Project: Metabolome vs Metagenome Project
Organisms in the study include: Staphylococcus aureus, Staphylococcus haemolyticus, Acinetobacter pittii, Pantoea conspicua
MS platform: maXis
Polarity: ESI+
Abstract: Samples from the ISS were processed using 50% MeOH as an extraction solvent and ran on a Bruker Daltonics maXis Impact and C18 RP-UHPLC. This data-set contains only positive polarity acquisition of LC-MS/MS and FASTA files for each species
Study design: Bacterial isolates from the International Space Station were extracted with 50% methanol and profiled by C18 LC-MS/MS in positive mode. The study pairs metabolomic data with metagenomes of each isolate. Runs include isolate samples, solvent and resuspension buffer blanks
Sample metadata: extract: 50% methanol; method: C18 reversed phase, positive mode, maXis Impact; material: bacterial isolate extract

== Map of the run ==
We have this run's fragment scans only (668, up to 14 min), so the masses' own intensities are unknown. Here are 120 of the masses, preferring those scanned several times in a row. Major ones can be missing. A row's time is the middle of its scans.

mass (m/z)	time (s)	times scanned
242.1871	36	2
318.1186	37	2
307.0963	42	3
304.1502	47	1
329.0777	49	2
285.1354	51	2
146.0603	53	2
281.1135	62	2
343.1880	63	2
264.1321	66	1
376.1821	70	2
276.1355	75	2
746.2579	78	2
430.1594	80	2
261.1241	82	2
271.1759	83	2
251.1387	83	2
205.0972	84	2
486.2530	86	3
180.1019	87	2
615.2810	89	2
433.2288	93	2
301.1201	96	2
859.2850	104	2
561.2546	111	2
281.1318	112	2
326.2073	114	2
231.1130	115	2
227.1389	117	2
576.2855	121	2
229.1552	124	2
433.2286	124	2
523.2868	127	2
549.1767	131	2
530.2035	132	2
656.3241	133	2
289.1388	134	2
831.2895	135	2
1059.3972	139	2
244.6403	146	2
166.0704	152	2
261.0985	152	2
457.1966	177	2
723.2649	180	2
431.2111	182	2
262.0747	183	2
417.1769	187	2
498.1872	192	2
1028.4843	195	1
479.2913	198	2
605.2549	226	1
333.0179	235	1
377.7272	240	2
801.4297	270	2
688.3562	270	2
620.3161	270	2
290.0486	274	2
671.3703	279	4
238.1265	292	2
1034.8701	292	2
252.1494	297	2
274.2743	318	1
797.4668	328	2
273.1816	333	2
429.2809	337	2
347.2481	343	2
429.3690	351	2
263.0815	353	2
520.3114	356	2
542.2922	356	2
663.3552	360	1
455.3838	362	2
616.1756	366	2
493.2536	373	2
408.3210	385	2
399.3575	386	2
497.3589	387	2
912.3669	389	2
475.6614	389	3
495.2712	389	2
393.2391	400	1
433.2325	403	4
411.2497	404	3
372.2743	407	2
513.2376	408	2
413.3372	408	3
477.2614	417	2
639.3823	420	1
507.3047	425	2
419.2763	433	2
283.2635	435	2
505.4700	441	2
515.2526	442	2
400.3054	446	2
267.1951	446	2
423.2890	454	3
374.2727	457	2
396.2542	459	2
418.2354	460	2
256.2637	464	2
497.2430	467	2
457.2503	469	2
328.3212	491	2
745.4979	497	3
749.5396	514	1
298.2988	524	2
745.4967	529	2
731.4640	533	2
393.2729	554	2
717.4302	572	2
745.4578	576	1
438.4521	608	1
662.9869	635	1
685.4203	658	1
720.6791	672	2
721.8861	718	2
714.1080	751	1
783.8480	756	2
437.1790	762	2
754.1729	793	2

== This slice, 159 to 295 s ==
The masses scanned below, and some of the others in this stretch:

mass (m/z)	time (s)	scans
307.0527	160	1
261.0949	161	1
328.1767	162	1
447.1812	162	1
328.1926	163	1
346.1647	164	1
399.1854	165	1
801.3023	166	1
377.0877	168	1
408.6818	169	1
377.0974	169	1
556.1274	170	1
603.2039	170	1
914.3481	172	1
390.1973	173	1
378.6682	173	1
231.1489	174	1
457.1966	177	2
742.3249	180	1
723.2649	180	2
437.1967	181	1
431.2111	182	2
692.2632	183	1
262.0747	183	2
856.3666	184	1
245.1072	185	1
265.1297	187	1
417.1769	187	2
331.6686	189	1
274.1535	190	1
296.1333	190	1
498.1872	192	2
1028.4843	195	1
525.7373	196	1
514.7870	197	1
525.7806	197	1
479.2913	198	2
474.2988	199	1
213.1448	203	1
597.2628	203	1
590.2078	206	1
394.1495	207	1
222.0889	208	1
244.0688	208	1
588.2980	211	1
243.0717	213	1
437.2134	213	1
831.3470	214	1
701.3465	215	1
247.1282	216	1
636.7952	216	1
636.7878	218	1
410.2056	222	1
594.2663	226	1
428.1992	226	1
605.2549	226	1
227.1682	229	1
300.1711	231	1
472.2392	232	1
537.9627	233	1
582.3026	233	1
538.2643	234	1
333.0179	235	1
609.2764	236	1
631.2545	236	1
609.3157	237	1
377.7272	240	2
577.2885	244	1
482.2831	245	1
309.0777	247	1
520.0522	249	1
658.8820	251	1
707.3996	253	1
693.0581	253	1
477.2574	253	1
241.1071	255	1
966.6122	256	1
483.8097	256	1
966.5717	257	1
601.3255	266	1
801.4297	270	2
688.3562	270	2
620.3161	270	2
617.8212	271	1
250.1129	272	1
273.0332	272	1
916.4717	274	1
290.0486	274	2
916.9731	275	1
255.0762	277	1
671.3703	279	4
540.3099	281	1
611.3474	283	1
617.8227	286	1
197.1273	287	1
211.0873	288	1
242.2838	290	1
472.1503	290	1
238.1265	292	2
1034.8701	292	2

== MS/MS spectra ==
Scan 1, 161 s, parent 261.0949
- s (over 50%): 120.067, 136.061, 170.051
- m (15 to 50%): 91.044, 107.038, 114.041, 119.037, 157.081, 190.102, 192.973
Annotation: Not annotated.

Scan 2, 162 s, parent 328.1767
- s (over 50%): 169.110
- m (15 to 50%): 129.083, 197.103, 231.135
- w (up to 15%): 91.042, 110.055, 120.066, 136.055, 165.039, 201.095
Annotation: Small ions: 120.066 C4H10NO3+. Candidate ion formulas, none certain: C16H26NO6+, score 0.15.

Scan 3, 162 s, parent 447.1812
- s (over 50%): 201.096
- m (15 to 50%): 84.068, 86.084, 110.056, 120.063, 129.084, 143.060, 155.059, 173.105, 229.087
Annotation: Small ions: 143.060 C9H7N2+.

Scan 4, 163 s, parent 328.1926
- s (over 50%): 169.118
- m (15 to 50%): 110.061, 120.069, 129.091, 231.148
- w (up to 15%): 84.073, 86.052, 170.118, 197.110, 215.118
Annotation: Small ions: 110.061 C6H8NO+.

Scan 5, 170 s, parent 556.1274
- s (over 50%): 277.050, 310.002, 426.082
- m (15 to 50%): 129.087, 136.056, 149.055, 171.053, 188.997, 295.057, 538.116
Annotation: Losses from the precursor: H2O to 538.116.

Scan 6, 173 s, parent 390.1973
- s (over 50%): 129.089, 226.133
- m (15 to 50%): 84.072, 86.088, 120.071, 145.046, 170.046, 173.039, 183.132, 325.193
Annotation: Unknown.

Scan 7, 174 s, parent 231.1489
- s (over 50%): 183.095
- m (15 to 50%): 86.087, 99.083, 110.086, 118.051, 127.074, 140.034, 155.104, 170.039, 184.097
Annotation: Unassigned.

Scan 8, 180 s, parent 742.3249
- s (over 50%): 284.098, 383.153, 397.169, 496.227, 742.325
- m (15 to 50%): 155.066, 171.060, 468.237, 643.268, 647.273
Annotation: Unknown.

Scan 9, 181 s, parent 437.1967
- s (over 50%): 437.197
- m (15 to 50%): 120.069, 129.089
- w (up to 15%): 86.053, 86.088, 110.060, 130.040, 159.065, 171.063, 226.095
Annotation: Small ions: 130.040 C7H4N3+.

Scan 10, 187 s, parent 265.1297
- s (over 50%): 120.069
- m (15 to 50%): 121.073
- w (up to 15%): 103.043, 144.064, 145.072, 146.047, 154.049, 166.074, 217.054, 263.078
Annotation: Best ion formula, uncertain: C12H17N4O3+.

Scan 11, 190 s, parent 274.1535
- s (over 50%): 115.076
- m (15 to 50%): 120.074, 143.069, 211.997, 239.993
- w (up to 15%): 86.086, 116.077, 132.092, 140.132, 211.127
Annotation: Small ions: 115.076 C6H11O2+.

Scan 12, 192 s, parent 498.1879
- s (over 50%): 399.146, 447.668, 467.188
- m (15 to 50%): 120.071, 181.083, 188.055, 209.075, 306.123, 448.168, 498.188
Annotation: Unassigned.

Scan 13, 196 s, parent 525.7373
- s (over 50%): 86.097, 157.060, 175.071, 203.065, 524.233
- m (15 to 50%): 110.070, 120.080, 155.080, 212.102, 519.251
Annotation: Small ions: 157.060 C6H9N2O3+, 120.080 C8H10N+, 86.097 C5H12N+.

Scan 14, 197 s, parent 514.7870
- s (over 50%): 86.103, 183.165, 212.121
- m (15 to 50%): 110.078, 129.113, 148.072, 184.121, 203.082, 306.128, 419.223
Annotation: Small ions: 129.113 C5H13N4+.

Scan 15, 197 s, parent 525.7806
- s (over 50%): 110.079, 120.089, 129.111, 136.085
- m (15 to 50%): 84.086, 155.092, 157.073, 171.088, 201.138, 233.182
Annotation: Unknown.

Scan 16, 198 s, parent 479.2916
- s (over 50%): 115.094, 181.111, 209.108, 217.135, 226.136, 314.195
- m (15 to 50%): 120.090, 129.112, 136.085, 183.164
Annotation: No annotation.

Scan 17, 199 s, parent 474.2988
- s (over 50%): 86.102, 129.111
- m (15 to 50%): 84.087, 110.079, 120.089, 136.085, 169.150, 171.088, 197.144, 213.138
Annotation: Not annotated.

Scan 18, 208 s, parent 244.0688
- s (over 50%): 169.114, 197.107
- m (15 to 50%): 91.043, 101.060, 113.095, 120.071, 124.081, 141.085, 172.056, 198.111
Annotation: Small ions: 101.060 C5H9O2+.

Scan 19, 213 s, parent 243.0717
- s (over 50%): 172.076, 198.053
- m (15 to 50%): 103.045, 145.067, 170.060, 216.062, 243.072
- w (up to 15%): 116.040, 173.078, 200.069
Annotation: Losses from the precursor: HCN to 216.062.

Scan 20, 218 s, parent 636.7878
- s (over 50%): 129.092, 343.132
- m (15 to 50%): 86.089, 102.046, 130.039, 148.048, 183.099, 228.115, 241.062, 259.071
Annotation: Small ions: 130.039 C7H4N3+.

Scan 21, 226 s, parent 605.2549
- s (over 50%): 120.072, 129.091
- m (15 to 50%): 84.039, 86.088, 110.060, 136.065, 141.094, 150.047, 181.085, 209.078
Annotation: Small ions: 129.091 C7H13O2+, 110.060 C6H8NO+.

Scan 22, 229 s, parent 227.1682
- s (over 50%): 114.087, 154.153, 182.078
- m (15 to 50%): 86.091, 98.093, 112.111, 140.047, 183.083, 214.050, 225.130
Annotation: Possibly a dimer of the ion at 114.087.

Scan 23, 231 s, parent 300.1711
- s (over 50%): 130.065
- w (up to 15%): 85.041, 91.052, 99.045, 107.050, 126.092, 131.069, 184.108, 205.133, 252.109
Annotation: Likely formula C17H21N3O2 ([M+H]+, ion C17H22N3O2+).
Peak formulas, by exact mass:
  130.065: C9H8N+
  184.108: C8H14N3O2+
  205.133: C12H17N2O+

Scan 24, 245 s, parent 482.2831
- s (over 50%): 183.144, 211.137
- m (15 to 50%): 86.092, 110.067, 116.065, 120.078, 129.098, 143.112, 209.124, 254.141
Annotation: Unknown.

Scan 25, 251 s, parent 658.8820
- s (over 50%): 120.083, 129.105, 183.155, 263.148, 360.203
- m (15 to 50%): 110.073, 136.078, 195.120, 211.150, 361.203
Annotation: Unassigned.

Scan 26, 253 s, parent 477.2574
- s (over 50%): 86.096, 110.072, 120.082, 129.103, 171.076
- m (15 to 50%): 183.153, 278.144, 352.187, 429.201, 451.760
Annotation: Small ions: 171.076 C7H11N2O3+, 129.103 C6H13N2O+, 86.096 C5H12N+.

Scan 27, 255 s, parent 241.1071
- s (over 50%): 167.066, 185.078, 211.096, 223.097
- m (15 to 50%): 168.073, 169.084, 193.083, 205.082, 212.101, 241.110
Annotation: Best ion formula, uncertain: C12H17O5+. Some main peaks are unassigned, so the spectrum may be mixed.

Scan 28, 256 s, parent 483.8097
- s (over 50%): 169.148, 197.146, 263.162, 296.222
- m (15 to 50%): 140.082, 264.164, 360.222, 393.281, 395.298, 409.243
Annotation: No annotation.

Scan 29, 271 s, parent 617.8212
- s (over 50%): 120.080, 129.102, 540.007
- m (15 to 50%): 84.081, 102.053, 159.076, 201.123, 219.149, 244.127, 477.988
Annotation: Small ions: 159.076 C6H11N2O3+, 120.080 C8H10N+, 84.081 C5H10N+.

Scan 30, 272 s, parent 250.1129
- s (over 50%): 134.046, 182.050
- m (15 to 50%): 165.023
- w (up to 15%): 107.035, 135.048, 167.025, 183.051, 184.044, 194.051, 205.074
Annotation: Likely formula C11H15N5S ([M+H]+, ion C11H16N5S+).
Structure candidates for C11H15N5S [M+H]+, most likely first:
  N-(3-methylbut-2-enyl)-2-methylsulfanyl-7H-purin-6-amine, CSc1nc(NCC=C(C)C)c2[nH]cnc2n1: 0.34
  not listed: 0.66
Peak formulas, by exact mass:
  107.035: C4H3N4+
  134.046: C5H4N5+
  165.023: C6H5N4S+
  182.050: C6H8N5S+

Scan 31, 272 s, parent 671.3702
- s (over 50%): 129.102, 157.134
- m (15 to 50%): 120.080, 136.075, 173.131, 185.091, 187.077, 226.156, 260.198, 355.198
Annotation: Small ions: 157.134 C8H17N2O+, 120.080 C8H10N+.

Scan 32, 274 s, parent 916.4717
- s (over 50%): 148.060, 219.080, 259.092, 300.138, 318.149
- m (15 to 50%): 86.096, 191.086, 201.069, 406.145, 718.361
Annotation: Small ions: 86.096 C5H12N+.

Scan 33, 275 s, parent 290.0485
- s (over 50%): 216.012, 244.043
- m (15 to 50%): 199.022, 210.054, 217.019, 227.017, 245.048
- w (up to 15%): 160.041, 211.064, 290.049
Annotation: Likely formula C14H11NO4S ([M+H]+, ion C14H12NO4S+). Class: Naphthalenes.
Structure candidates for C14H11NO4S [M+H]+, most likely first:
  O=C1C2=C(SCCC(C(=O)O)N2)C(=O)c2ccccc21 (in silico): 0.20
  not listed: 0.80
Peak formulas, by exact mass:
  210.054: C13H8NO2+
  211.064: C13H9NO2+•
  216.012: C11H6NO2S+
  217.019: C11H7NO2S+•
  227.017: C13H7O2S+
  244.043: C13H10NO2S+
  290.049: C14H12NO4S+ (precursor)

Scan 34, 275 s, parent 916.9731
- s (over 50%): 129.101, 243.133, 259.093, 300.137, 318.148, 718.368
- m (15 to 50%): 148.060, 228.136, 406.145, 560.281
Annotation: Unassigned.

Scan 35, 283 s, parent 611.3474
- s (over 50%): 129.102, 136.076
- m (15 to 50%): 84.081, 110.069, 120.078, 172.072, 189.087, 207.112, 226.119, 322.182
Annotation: Small ions: 136.076 C8H10NO+, 129.102 C6H13N2O+, 84.081 C5H10N+.

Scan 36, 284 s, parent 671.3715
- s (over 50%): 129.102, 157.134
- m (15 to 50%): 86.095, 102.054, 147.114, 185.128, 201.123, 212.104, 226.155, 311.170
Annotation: Small ions: 157.134 C8H17N2O+, 102.054 C4H8NO2+.

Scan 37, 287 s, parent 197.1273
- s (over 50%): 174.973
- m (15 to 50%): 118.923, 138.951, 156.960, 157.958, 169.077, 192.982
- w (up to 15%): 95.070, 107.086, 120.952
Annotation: No confident match or formula.

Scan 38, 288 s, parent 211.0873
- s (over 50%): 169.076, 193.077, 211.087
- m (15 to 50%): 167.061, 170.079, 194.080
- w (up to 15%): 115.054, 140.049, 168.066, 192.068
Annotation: Level 3: C13H10N2O | [M+H]+ | 1-acetyl beta carboline or isomer | c12[nH]c3ccccc3c1ccnc2C(C)=O. Belongs to Alkaloids and derivatives / Harmala alkaloids.
Peak formulas, by exact mass:
  167.061: C11H7N2+
  169.076: C11H9N2+
  192.068: C13H8N2+•
  193.077: C13H9N2+
  211.087: C13H11N2O+ (precursor)

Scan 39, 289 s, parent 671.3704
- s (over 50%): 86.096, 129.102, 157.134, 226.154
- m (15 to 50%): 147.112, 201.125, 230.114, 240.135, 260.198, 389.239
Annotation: Small ions: 157.134 C8H17N2O+, 147.112 C6H15N2O2+, 129.102 C6H13N2O+, 86.096 C5H12N+.

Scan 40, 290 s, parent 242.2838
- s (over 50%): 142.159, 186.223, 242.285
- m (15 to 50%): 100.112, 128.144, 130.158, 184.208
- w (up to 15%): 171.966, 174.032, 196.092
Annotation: The ion is C16H36N+. Class: Organonitrogen compounds.
Peak formulas, by exact mass:
  100.112: C6H14N+
  128.144: C8H18N+
  142.159: C9H20N+
  242.285: C16H36N+ (precursor)

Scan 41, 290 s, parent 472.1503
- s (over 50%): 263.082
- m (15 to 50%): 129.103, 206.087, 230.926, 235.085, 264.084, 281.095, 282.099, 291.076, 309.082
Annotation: Best ion formula, uncertain: C26H22N3O6+.

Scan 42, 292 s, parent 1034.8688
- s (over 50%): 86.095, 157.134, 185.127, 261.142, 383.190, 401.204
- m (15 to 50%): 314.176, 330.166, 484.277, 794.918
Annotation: Small ions: 157.134 C8H17N2O+, 86.095 C5H12N+.

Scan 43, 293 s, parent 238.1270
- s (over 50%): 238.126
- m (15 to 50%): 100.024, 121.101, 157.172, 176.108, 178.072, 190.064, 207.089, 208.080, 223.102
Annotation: Best ion formula, uncertain: C13H20NOS+. A better scan would help confirm this. Some main peaks are unassigned, so the spectrum may be mixed.

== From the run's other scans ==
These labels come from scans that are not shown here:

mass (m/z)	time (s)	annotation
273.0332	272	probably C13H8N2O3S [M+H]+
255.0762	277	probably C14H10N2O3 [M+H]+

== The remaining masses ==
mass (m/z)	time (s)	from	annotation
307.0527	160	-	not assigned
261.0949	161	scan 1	not assigned
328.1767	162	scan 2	not assigned
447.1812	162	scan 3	not assigned
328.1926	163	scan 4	not assigned
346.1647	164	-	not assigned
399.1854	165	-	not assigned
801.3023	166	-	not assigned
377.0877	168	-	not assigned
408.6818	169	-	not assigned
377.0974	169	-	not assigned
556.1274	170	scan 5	not assigned
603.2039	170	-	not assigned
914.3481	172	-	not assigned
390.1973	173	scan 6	not assigned
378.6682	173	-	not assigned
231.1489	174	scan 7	not assigned
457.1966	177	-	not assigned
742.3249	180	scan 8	not assigned
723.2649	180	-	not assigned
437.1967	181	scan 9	not assigned
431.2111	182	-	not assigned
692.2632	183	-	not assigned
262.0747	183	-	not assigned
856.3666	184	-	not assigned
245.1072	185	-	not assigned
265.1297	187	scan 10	tentatively C12H17N4O3+
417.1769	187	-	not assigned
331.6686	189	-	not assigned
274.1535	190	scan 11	not assigned
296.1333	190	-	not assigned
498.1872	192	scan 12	not assigned
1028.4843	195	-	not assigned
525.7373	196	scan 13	not assigned
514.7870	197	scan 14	not assigned
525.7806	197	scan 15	not assigned
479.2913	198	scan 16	not assigned
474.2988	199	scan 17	not assigned
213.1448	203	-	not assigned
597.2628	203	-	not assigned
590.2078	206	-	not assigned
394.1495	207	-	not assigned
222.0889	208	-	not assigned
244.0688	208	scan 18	not assigned
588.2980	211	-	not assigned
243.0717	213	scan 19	not assigned
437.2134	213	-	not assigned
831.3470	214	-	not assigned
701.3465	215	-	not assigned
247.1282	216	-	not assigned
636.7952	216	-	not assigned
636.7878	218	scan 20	not assigned
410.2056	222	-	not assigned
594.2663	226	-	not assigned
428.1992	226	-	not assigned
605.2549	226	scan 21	not assigned
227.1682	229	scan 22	not assigned
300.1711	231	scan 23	probably C17H21N3O2 [M+H]+
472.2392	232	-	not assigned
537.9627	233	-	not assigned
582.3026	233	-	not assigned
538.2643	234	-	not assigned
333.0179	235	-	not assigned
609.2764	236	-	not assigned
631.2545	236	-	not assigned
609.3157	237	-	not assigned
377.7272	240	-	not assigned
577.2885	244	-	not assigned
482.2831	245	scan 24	not assigned
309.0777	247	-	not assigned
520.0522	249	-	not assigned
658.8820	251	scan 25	not assigned
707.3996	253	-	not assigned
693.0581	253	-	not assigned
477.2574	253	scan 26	not assigned
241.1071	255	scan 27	tentatively C12H17O5+ (the spectrum may be mixed)
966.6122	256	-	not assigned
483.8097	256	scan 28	not assigned
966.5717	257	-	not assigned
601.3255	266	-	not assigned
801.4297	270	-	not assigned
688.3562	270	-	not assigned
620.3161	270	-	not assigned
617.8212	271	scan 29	not assigned
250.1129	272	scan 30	probably C11H15N5S [M+H]+
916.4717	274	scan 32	not assigned
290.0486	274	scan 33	probably C14H11NO4S [M+H]+
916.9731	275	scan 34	not assigned
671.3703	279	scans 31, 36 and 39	not assigned
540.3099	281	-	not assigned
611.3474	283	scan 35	not assigned
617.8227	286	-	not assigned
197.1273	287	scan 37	not assigned
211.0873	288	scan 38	tentatively 1-acetyl beta carboline or an isomer, C13H10N2O [M+H]+
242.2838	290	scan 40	C16H36N+
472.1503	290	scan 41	tentatively C26H22N3O6+
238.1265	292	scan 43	tentatively C13H20NOS+ (the spectrum may be mixed)
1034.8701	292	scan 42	not assigned